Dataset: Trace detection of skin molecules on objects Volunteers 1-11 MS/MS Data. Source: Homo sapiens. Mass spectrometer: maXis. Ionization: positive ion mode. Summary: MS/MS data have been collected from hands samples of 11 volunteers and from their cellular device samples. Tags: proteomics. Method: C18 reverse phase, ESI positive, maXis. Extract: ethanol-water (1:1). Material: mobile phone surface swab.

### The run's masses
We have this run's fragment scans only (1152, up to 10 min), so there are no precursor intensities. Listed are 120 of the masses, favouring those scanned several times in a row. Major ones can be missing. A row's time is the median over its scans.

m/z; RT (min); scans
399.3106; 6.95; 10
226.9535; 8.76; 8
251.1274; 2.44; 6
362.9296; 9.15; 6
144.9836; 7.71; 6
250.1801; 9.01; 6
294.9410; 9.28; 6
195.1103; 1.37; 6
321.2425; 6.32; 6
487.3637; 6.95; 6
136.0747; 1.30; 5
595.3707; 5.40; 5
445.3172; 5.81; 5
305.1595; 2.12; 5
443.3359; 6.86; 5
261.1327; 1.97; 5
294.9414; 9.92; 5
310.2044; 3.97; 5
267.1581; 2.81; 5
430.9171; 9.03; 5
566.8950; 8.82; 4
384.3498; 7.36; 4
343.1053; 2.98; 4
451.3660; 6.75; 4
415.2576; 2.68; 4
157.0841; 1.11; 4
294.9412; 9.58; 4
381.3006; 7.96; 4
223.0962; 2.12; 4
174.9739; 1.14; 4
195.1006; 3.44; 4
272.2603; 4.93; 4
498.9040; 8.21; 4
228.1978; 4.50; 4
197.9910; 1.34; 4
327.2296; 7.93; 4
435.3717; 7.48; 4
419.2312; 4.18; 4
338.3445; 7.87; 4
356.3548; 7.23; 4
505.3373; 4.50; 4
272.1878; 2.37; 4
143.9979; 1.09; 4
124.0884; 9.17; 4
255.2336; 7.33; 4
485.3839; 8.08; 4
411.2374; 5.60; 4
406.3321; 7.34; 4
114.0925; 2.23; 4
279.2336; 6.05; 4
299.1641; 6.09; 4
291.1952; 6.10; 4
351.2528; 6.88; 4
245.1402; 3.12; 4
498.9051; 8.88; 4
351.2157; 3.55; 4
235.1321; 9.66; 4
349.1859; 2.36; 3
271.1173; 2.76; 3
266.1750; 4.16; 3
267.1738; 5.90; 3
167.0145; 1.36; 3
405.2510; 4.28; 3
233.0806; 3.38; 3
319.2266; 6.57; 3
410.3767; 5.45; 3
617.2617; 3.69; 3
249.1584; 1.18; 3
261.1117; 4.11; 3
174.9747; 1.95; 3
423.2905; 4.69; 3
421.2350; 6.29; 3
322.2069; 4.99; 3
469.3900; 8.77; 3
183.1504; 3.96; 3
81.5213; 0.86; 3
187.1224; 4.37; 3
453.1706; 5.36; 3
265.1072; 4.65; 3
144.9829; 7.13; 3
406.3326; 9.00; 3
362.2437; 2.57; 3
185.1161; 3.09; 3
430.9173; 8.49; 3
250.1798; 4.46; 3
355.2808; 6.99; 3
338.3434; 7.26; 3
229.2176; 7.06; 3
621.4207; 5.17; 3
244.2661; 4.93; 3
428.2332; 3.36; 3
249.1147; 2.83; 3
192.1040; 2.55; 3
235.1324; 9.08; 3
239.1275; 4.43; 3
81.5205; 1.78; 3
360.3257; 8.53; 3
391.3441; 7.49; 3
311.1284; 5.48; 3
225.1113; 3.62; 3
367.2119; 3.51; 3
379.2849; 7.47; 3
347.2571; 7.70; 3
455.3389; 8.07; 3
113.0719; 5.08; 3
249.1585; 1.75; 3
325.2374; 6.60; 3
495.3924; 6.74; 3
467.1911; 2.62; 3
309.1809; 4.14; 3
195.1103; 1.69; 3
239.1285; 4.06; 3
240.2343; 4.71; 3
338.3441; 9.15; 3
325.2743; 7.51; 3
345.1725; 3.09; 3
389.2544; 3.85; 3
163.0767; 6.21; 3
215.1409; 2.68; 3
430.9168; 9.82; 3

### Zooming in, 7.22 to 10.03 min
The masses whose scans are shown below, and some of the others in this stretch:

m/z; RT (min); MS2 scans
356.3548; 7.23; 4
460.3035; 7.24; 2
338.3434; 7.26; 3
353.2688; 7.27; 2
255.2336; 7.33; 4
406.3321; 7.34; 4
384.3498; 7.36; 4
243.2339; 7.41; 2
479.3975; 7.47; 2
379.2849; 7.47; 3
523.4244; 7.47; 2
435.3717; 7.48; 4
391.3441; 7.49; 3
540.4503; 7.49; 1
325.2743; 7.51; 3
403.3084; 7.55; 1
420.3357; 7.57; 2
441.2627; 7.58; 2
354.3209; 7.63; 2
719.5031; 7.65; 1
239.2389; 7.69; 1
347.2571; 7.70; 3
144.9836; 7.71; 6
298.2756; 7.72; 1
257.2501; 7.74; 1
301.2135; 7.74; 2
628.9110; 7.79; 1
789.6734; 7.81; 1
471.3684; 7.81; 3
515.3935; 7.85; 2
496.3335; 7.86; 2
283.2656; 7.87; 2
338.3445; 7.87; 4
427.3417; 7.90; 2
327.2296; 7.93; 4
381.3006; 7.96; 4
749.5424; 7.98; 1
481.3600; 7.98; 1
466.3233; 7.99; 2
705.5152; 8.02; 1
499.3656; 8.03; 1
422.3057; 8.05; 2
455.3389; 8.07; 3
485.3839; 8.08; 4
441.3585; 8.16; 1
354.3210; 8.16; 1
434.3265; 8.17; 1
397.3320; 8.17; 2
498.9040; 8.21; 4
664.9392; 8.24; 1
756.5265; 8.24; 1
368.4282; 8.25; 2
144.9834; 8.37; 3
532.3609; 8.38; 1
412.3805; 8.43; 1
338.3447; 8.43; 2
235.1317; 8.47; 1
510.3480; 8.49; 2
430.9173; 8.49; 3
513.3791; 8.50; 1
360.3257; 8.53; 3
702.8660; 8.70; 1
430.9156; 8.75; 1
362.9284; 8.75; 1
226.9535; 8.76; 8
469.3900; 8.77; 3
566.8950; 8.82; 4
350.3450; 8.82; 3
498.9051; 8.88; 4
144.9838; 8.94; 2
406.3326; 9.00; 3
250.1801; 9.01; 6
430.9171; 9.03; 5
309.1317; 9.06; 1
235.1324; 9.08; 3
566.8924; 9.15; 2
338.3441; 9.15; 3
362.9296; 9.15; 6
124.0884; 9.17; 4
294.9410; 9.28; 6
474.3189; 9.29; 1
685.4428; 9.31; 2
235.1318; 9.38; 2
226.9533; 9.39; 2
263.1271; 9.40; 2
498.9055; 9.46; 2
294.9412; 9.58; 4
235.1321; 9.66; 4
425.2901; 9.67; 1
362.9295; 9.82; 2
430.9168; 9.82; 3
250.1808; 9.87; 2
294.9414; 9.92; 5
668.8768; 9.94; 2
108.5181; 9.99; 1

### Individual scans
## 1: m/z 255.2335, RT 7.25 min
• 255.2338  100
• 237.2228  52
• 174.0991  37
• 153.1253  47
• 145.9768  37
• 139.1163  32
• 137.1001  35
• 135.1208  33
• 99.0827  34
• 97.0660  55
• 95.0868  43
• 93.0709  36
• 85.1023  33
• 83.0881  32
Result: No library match. No confident formula.

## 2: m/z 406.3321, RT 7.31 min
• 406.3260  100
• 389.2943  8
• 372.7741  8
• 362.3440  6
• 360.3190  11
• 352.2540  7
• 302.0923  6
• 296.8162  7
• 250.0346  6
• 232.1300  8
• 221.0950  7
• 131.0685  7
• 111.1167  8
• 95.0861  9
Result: The ion is C23H45NNaO3+. Another ion of the same compound would help confirm this.

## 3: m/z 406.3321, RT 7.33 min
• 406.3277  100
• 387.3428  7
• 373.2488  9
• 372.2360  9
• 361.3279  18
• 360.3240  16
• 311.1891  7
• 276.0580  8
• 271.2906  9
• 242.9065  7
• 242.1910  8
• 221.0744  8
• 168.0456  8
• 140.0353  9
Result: The ion is C23H45NNaO3+. Another ion of the same compound would help confirm this.

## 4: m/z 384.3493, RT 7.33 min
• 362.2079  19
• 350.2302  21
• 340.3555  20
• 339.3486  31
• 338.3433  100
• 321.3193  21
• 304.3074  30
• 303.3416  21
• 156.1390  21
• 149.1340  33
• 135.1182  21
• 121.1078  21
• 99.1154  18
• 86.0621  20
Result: Best ion formula, uncertain: C23H46NO3+. Some main peaks are unassigned, so the spectrum may be mixed.

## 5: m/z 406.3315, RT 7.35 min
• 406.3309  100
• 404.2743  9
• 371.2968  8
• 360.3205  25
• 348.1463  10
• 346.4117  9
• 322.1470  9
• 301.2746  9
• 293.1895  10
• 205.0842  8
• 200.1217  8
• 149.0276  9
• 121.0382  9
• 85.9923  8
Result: The ion is C23H45NNaO3+. Another ion of the same compound would help confirm this.

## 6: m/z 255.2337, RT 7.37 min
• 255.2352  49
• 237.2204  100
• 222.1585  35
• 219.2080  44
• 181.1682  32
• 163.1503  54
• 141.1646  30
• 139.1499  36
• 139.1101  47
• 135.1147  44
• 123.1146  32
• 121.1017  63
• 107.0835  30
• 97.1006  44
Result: The ion is C16H31O2+. Some main peaks are unassigned, so the spectrum may be mixed.

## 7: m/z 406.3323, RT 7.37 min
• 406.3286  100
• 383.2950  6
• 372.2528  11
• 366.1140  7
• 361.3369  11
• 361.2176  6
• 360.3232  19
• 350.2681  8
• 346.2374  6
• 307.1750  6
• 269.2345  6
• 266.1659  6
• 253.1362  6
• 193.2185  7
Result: Best ion formula, uncertain: C23H45NNaO3+. Another ion of the same compound would help confirm this.

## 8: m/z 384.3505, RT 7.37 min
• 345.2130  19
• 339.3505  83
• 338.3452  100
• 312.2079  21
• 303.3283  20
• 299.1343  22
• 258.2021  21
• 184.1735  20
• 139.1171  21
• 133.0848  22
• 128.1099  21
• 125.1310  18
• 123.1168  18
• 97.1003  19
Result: The ion is C23H46NO3+.

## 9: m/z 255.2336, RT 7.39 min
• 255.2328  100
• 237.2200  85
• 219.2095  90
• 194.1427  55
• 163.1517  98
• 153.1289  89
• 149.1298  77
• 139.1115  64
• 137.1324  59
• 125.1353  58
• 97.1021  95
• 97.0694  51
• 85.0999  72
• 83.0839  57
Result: The ion is C16H31O2+. Some main peaks are unassigned, so the spectrum may be mixed.

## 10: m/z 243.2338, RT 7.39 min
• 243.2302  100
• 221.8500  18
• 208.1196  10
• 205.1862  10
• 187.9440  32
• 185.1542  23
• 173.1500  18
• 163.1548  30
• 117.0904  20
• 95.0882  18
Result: Likely formula C15H30O2 ([M+H]+, ion C15H31O2+).

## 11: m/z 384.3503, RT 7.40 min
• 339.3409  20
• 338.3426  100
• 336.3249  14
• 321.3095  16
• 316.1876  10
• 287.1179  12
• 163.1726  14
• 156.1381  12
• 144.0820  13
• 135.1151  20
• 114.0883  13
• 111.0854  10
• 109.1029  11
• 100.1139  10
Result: The ion is C23H46NO3+.

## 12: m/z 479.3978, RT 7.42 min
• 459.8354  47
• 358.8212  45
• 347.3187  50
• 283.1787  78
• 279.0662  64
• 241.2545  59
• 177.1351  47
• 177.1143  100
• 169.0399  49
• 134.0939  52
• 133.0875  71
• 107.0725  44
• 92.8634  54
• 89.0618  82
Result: Best ion formula, uncertain: C26H55O7+. Some main peaks are unassigned, so the spectrum may be mixed.

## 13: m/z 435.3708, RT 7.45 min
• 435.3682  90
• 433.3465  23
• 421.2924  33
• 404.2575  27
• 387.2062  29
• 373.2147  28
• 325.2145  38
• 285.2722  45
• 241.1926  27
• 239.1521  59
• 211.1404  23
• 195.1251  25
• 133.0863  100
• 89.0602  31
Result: Best ion formula, uncertain: C24H51O6+. Some main peaks are unassigned, so the spectrum may be mixed.

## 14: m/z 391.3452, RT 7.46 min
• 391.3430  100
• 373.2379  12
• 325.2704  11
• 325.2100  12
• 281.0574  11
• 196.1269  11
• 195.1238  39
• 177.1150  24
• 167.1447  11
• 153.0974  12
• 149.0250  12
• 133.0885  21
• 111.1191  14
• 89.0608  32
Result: Best ion formula, uncertain: C22H47O5+.

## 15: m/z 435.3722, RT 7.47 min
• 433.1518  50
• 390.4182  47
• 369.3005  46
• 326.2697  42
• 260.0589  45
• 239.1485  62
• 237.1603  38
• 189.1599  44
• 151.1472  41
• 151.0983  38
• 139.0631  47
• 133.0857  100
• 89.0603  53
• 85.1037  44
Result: Best ion formula, uncertain: C24H51O6+. Some main peaks are unassigned, so the spectrum may be mixed.

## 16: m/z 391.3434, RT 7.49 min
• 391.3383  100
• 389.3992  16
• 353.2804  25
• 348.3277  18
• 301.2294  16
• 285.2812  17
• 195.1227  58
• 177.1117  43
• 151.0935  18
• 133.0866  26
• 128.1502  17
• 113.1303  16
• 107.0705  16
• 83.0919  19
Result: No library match. No confident formula. Small ions: 133.0866 C6H13O3+, 107.0705 C4H11O3+.

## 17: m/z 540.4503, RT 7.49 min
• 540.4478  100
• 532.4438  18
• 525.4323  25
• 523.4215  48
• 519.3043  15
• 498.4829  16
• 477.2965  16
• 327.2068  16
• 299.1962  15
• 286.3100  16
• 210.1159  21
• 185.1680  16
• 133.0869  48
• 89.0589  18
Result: Best ion formula, uncertain: C28H62NO8+. Another ion of the same compound would help confirm this.

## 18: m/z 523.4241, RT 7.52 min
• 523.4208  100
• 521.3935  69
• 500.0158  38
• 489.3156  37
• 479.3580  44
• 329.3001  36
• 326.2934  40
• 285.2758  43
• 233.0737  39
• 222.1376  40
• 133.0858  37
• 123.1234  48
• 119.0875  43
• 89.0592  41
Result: Best ion formula, uncertain: C28H59O8+. Some main peaks are unassigned, so the spectrum may be mixed.

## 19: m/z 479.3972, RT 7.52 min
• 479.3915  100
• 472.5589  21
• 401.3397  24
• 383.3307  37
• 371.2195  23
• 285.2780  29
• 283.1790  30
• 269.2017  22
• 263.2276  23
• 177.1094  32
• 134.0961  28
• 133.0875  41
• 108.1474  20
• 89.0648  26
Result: Likely formula C26H54O7 ([M+H]+, ion C26H55O7+). Some main peaks are unassigned, so the spectrum may be mixed.

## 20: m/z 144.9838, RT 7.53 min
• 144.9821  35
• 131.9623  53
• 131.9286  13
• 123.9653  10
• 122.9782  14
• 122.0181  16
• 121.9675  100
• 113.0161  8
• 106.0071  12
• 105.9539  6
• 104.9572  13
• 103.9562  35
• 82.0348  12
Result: Likely inorganic or metal-containing ion. This scan alone may not settle the call.

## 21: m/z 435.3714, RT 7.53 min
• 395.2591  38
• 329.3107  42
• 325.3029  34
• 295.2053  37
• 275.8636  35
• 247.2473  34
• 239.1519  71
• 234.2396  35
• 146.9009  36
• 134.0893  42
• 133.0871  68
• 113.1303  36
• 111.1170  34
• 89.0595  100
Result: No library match. No confident formula. Small ions: 111.1170 C8H15+, 89.0595 C4H9O2+.

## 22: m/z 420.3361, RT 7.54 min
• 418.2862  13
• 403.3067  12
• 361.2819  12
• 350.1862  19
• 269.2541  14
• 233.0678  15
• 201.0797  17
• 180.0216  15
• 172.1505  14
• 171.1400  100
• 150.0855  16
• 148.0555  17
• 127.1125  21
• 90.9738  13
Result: Best ion formula, uncertain: C22H46NO6+. This scan alone may not settle the call. Some main peaks are unassigned, so the spectrum may be mixed.

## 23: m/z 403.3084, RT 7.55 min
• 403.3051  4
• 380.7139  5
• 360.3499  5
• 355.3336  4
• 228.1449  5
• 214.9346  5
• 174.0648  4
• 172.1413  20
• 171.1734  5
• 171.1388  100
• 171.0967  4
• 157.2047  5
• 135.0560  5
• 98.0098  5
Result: Tentatively Triethylene glycol bis(2-ethylhexanoate), CCCCC(CC)C(=O)OCCOCCOCCOC(=O)C(CC)CCCC or a related isomer (C22H42O6, [M+H]+).
Assigned peaks: m/z 403.3051 precursor | m/z 171.1734 C11H23O+ | m/z 171.1388 C10H19O2+
Structure candidates for C22H42O6 [M+H]+, most likely first: 0.18 Triethylene glycol bis(2-ethylhexanoate), CCCCC(CC)C(=O)OCCOCCOCCOC(=O)C(CC)CCCC | 0.82 not listed

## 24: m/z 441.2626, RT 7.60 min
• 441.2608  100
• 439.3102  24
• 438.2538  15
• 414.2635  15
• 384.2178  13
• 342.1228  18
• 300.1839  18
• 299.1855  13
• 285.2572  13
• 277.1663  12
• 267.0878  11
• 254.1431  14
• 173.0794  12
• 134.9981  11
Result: Comes out with scan 23, and together they fit one molecule, C22H42O6, as [M+H]+ there and [M+K]+ here. So this ion is probably C22H42KO6+.

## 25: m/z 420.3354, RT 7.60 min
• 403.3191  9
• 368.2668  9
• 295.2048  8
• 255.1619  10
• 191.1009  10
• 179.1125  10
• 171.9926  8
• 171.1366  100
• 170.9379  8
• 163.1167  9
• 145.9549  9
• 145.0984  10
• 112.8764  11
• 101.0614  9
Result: Comes out with scan 23, and together they fit one molecule, C22H42O6, as [M+H]+ there and [M+NH4]+ here. [M+NH4]+ of C22H42O6; probably Triethylene glycol bis(2-ethylhexanoate), CCCCC(CC)C(=O)OCCOCCOCCOC(=O)C(CC)CCCC or a near isomer.
Assigned peaks: m/z 171.1366 C10H19O2+
Structure candidates for C22H42O6 [M+NH4]+, most likely first: 0.43 Triethylene glycol bis(2-ethylhexanoate), CCCCC(CC)C(=O)OCCOCCOCCOC(=O)C(CC)CCCC | 0.04 2-[2-(2-octanoyloxyethoxy)ethoxy]ethyl octanoate, CCCCCCCC(=O)OCCOCCOCCOC(=O)CCCCCCC | 0.53 not listed

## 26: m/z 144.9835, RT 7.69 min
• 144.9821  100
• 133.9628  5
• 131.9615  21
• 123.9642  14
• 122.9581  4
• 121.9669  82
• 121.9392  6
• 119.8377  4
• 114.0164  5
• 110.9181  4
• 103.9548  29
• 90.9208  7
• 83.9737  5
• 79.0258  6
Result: Likely inorganic or metal-containing ion.

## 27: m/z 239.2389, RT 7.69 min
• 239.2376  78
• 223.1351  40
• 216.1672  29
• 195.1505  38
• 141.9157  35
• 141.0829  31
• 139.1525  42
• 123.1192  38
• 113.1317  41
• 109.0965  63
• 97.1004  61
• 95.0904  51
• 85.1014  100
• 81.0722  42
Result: Likely formula C16H30O ([M+H]+, ion C16H31O+). Some main peaks are unassigned, so the spectrum may be mixed.

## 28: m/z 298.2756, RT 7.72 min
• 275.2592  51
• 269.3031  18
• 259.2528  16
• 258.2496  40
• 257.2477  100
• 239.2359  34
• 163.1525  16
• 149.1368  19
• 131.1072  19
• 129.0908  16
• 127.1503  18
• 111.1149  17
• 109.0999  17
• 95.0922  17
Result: Best ion formula, uncertain: C18H36NO2+. Some main peaks are unassigned, so the spectrum may be mixed.

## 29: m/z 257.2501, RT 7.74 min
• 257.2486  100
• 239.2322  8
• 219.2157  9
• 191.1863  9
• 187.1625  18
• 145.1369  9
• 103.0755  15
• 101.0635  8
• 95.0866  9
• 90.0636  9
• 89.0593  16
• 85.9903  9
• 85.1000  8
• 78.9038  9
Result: The ion is C16H33O2+.

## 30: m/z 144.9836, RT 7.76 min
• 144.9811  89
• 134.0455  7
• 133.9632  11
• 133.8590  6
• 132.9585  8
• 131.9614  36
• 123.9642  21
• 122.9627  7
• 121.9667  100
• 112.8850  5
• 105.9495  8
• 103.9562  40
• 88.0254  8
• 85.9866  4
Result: Likely inorganic or metal-containing ion.

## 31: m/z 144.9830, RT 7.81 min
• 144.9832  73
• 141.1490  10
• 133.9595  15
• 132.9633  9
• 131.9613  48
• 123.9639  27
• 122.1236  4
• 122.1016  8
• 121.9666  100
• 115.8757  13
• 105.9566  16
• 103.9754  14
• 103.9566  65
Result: Likely inorganic or metal-containing ion.

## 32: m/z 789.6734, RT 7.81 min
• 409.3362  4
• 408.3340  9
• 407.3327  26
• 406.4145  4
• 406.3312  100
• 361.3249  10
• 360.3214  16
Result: Best ion formula, uncertain: C46H90N2NaO6+.
Assigned peaks: m/z 360.3214 C22H43NNaO+

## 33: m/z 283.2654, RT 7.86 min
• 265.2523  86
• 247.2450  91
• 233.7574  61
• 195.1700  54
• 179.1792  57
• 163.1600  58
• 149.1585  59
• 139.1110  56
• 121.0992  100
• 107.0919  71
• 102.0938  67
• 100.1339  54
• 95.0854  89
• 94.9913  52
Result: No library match. No confident formula. Neutral losses: H2O to 265.2523.

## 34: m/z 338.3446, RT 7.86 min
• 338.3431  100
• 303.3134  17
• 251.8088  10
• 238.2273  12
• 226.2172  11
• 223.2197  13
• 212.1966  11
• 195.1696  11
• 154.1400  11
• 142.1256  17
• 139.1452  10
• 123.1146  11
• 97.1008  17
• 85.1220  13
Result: Best ion formula, uncertain: C22H44NO+.

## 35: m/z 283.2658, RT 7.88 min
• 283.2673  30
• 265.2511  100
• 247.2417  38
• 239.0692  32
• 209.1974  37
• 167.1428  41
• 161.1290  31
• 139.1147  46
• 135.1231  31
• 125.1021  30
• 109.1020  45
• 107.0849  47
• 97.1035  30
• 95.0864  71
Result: The ion is C18H35O2+. Some main peaks are unassigned, so the spectrum may be mixed.

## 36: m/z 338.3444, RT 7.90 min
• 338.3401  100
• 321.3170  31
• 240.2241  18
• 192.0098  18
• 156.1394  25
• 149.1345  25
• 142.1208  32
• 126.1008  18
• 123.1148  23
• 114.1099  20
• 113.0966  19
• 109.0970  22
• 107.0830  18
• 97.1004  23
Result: Best ion formula, uncertain: C22H44NO+. This scan alone may not settle the call. Some main peaks are unassigned, so the spectrum may be mixed.

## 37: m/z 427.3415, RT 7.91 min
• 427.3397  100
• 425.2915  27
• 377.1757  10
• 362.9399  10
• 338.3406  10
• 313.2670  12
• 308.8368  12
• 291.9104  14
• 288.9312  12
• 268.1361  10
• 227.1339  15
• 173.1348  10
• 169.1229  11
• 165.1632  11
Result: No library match. No confident formula. Small ions: 169.1229 C10H17O2+, 165.1632 C12H21+.

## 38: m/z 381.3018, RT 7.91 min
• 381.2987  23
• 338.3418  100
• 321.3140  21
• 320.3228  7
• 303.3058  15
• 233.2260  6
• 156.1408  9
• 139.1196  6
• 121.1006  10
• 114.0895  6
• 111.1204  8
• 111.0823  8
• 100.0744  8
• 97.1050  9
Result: Best ion formula, uncertain: C21H42NaO4+. Another ion of the same compound would help confirm this. Some main peaks are unassigned, so the spectrum may be mixed.

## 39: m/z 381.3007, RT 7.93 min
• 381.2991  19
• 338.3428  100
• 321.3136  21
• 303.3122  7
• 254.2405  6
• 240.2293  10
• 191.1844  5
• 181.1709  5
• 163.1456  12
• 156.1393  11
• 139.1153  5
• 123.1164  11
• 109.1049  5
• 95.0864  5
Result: The ion is C21H42NaO4+. Another ion of the same compound would help confirm this. Some main peaks are unassigned, so the spectrum may be mixed.

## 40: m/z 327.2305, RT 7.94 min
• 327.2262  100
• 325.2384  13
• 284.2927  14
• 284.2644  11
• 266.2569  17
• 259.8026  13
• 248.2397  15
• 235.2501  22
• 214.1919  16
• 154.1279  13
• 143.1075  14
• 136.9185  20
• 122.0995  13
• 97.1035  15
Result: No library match. No confident formula. Small ions: 143.1075 C8H15O2+.

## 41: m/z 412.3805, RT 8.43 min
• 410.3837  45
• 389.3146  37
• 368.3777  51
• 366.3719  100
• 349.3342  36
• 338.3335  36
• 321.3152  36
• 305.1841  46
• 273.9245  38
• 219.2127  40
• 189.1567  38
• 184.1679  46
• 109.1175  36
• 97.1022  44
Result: Best ion formula, uncertain: C25H50NO3+. Some main peaks are unassigned, so the spectrum may be mixed.

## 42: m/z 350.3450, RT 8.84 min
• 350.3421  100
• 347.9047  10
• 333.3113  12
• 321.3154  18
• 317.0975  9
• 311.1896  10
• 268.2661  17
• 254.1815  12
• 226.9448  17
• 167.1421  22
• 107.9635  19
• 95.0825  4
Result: Best ion formula, uncertain: C23H44NO+.

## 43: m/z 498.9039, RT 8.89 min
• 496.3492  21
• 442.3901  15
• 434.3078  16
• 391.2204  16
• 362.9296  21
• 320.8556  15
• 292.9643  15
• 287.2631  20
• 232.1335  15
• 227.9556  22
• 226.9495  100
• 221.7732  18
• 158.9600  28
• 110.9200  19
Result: Likely salt cluster ion. This scan alone may not settle the call.

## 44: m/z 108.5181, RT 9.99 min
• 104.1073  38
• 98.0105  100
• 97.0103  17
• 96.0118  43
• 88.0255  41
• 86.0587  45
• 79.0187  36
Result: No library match. No confident formula.

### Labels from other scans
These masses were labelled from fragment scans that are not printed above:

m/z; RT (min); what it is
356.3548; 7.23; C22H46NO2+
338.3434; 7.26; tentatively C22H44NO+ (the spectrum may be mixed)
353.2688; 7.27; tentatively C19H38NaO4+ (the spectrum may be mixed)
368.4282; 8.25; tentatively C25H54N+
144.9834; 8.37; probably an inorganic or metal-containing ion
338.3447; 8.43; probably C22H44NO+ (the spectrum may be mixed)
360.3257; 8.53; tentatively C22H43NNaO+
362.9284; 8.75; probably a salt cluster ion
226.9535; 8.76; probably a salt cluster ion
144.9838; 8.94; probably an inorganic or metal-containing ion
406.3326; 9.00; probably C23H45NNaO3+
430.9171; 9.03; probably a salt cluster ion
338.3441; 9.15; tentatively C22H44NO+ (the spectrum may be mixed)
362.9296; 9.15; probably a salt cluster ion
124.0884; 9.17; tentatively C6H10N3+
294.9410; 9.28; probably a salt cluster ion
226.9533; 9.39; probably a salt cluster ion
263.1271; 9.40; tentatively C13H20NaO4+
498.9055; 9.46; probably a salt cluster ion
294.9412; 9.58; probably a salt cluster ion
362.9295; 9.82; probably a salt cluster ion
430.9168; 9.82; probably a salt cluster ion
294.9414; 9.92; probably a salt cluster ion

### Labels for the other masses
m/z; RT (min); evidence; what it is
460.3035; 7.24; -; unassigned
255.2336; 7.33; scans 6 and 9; probably C16H31O2+ (the spectrum may be mixed)
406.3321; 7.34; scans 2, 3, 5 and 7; probably C23H45NNaO3+
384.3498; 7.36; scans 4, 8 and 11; tentatively C23H46NO3+ (the spectrum may be mixed)
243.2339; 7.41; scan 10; probably C15H30O2 [M+H]+
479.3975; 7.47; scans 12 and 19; probably C26H54O7 [M+H]+ (the spectrum may be mixed)
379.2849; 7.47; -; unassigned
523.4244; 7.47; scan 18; tentatively C28H59O8+ (the spectrum may be mixed)
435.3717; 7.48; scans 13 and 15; tentatively C24H51O6+ (the spectrum may be mixed)
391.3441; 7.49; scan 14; tentatively C22H47O5+
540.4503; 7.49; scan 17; tentatively C28H62NO8+
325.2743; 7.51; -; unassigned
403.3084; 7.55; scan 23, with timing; probably [M+H]+ of the molecule that gives 420.3357 (likely Triethylene glycol bis(2-ethylhexanoate) or an isomer), usually a lab contaminant
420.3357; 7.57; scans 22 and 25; likely Triethylene glycol bis(2-ethylhexanoate) or an isomer, C22H42O6 [M+NH4]+, usually a lab contaminant
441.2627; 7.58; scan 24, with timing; probably [M+K]+ of the molecule that gives 420.3357 (likely Triethylene glycol bis(2-ethylhexanoate) or an isomer), usually a lab contaminant
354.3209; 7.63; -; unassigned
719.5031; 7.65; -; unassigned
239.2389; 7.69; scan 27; probably C16H30O [M+H]+ (the spectrum may be mixed)
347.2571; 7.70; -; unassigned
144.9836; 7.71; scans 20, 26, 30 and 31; probably an inorganic or metal-containing ion
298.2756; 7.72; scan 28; tentatively C18H36NO2+ (the spectrum may be mixed)
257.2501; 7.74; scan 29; probably C16H33O2+
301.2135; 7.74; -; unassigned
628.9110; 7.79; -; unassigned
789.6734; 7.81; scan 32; tentatively C46H90N2NaO6+
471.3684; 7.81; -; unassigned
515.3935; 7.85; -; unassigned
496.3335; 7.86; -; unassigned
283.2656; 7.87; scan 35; probably C18H35O2+ (the spectrum may be mixed)
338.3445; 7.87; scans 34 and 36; tentatively C22H44NO+
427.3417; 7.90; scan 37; unassigned
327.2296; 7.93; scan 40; unassigned
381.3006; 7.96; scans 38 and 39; tentatively C21H42NaO4+ (the spectrum may be mixed)
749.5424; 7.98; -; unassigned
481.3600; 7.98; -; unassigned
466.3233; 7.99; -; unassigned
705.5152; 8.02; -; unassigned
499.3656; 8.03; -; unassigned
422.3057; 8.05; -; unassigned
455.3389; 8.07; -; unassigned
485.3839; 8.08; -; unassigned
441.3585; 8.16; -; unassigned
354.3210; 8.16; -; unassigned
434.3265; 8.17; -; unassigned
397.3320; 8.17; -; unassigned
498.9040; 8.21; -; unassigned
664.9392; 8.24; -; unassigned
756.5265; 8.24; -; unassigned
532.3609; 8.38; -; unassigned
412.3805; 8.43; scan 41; tentatively C25H50NO3+ (the spectrum may be mixed)
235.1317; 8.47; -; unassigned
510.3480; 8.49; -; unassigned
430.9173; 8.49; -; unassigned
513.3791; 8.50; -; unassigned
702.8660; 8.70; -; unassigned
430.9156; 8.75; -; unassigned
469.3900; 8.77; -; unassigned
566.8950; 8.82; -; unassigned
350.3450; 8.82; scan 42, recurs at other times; tentatively C23H44NO+ (perhaps background, or a peak's tail)
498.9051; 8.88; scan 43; probably a salt cluster ion
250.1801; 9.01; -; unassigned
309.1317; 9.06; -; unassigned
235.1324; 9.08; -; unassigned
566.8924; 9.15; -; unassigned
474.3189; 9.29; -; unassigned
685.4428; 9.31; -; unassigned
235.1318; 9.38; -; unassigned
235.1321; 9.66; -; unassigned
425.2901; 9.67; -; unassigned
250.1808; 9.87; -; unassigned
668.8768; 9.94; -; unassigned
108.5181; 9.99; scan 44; unassigned

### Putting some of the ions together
- At 7.57 min, 3 masses probably come from one molecule, likely Triethylene glycol bis(2-ethylhexanoate) or an isomer (C22H42O6), usually a lab contaminant: 420.3357 [M+NH4]+, 403.3084 [M+H]+ and 441.2627 [M+K]+.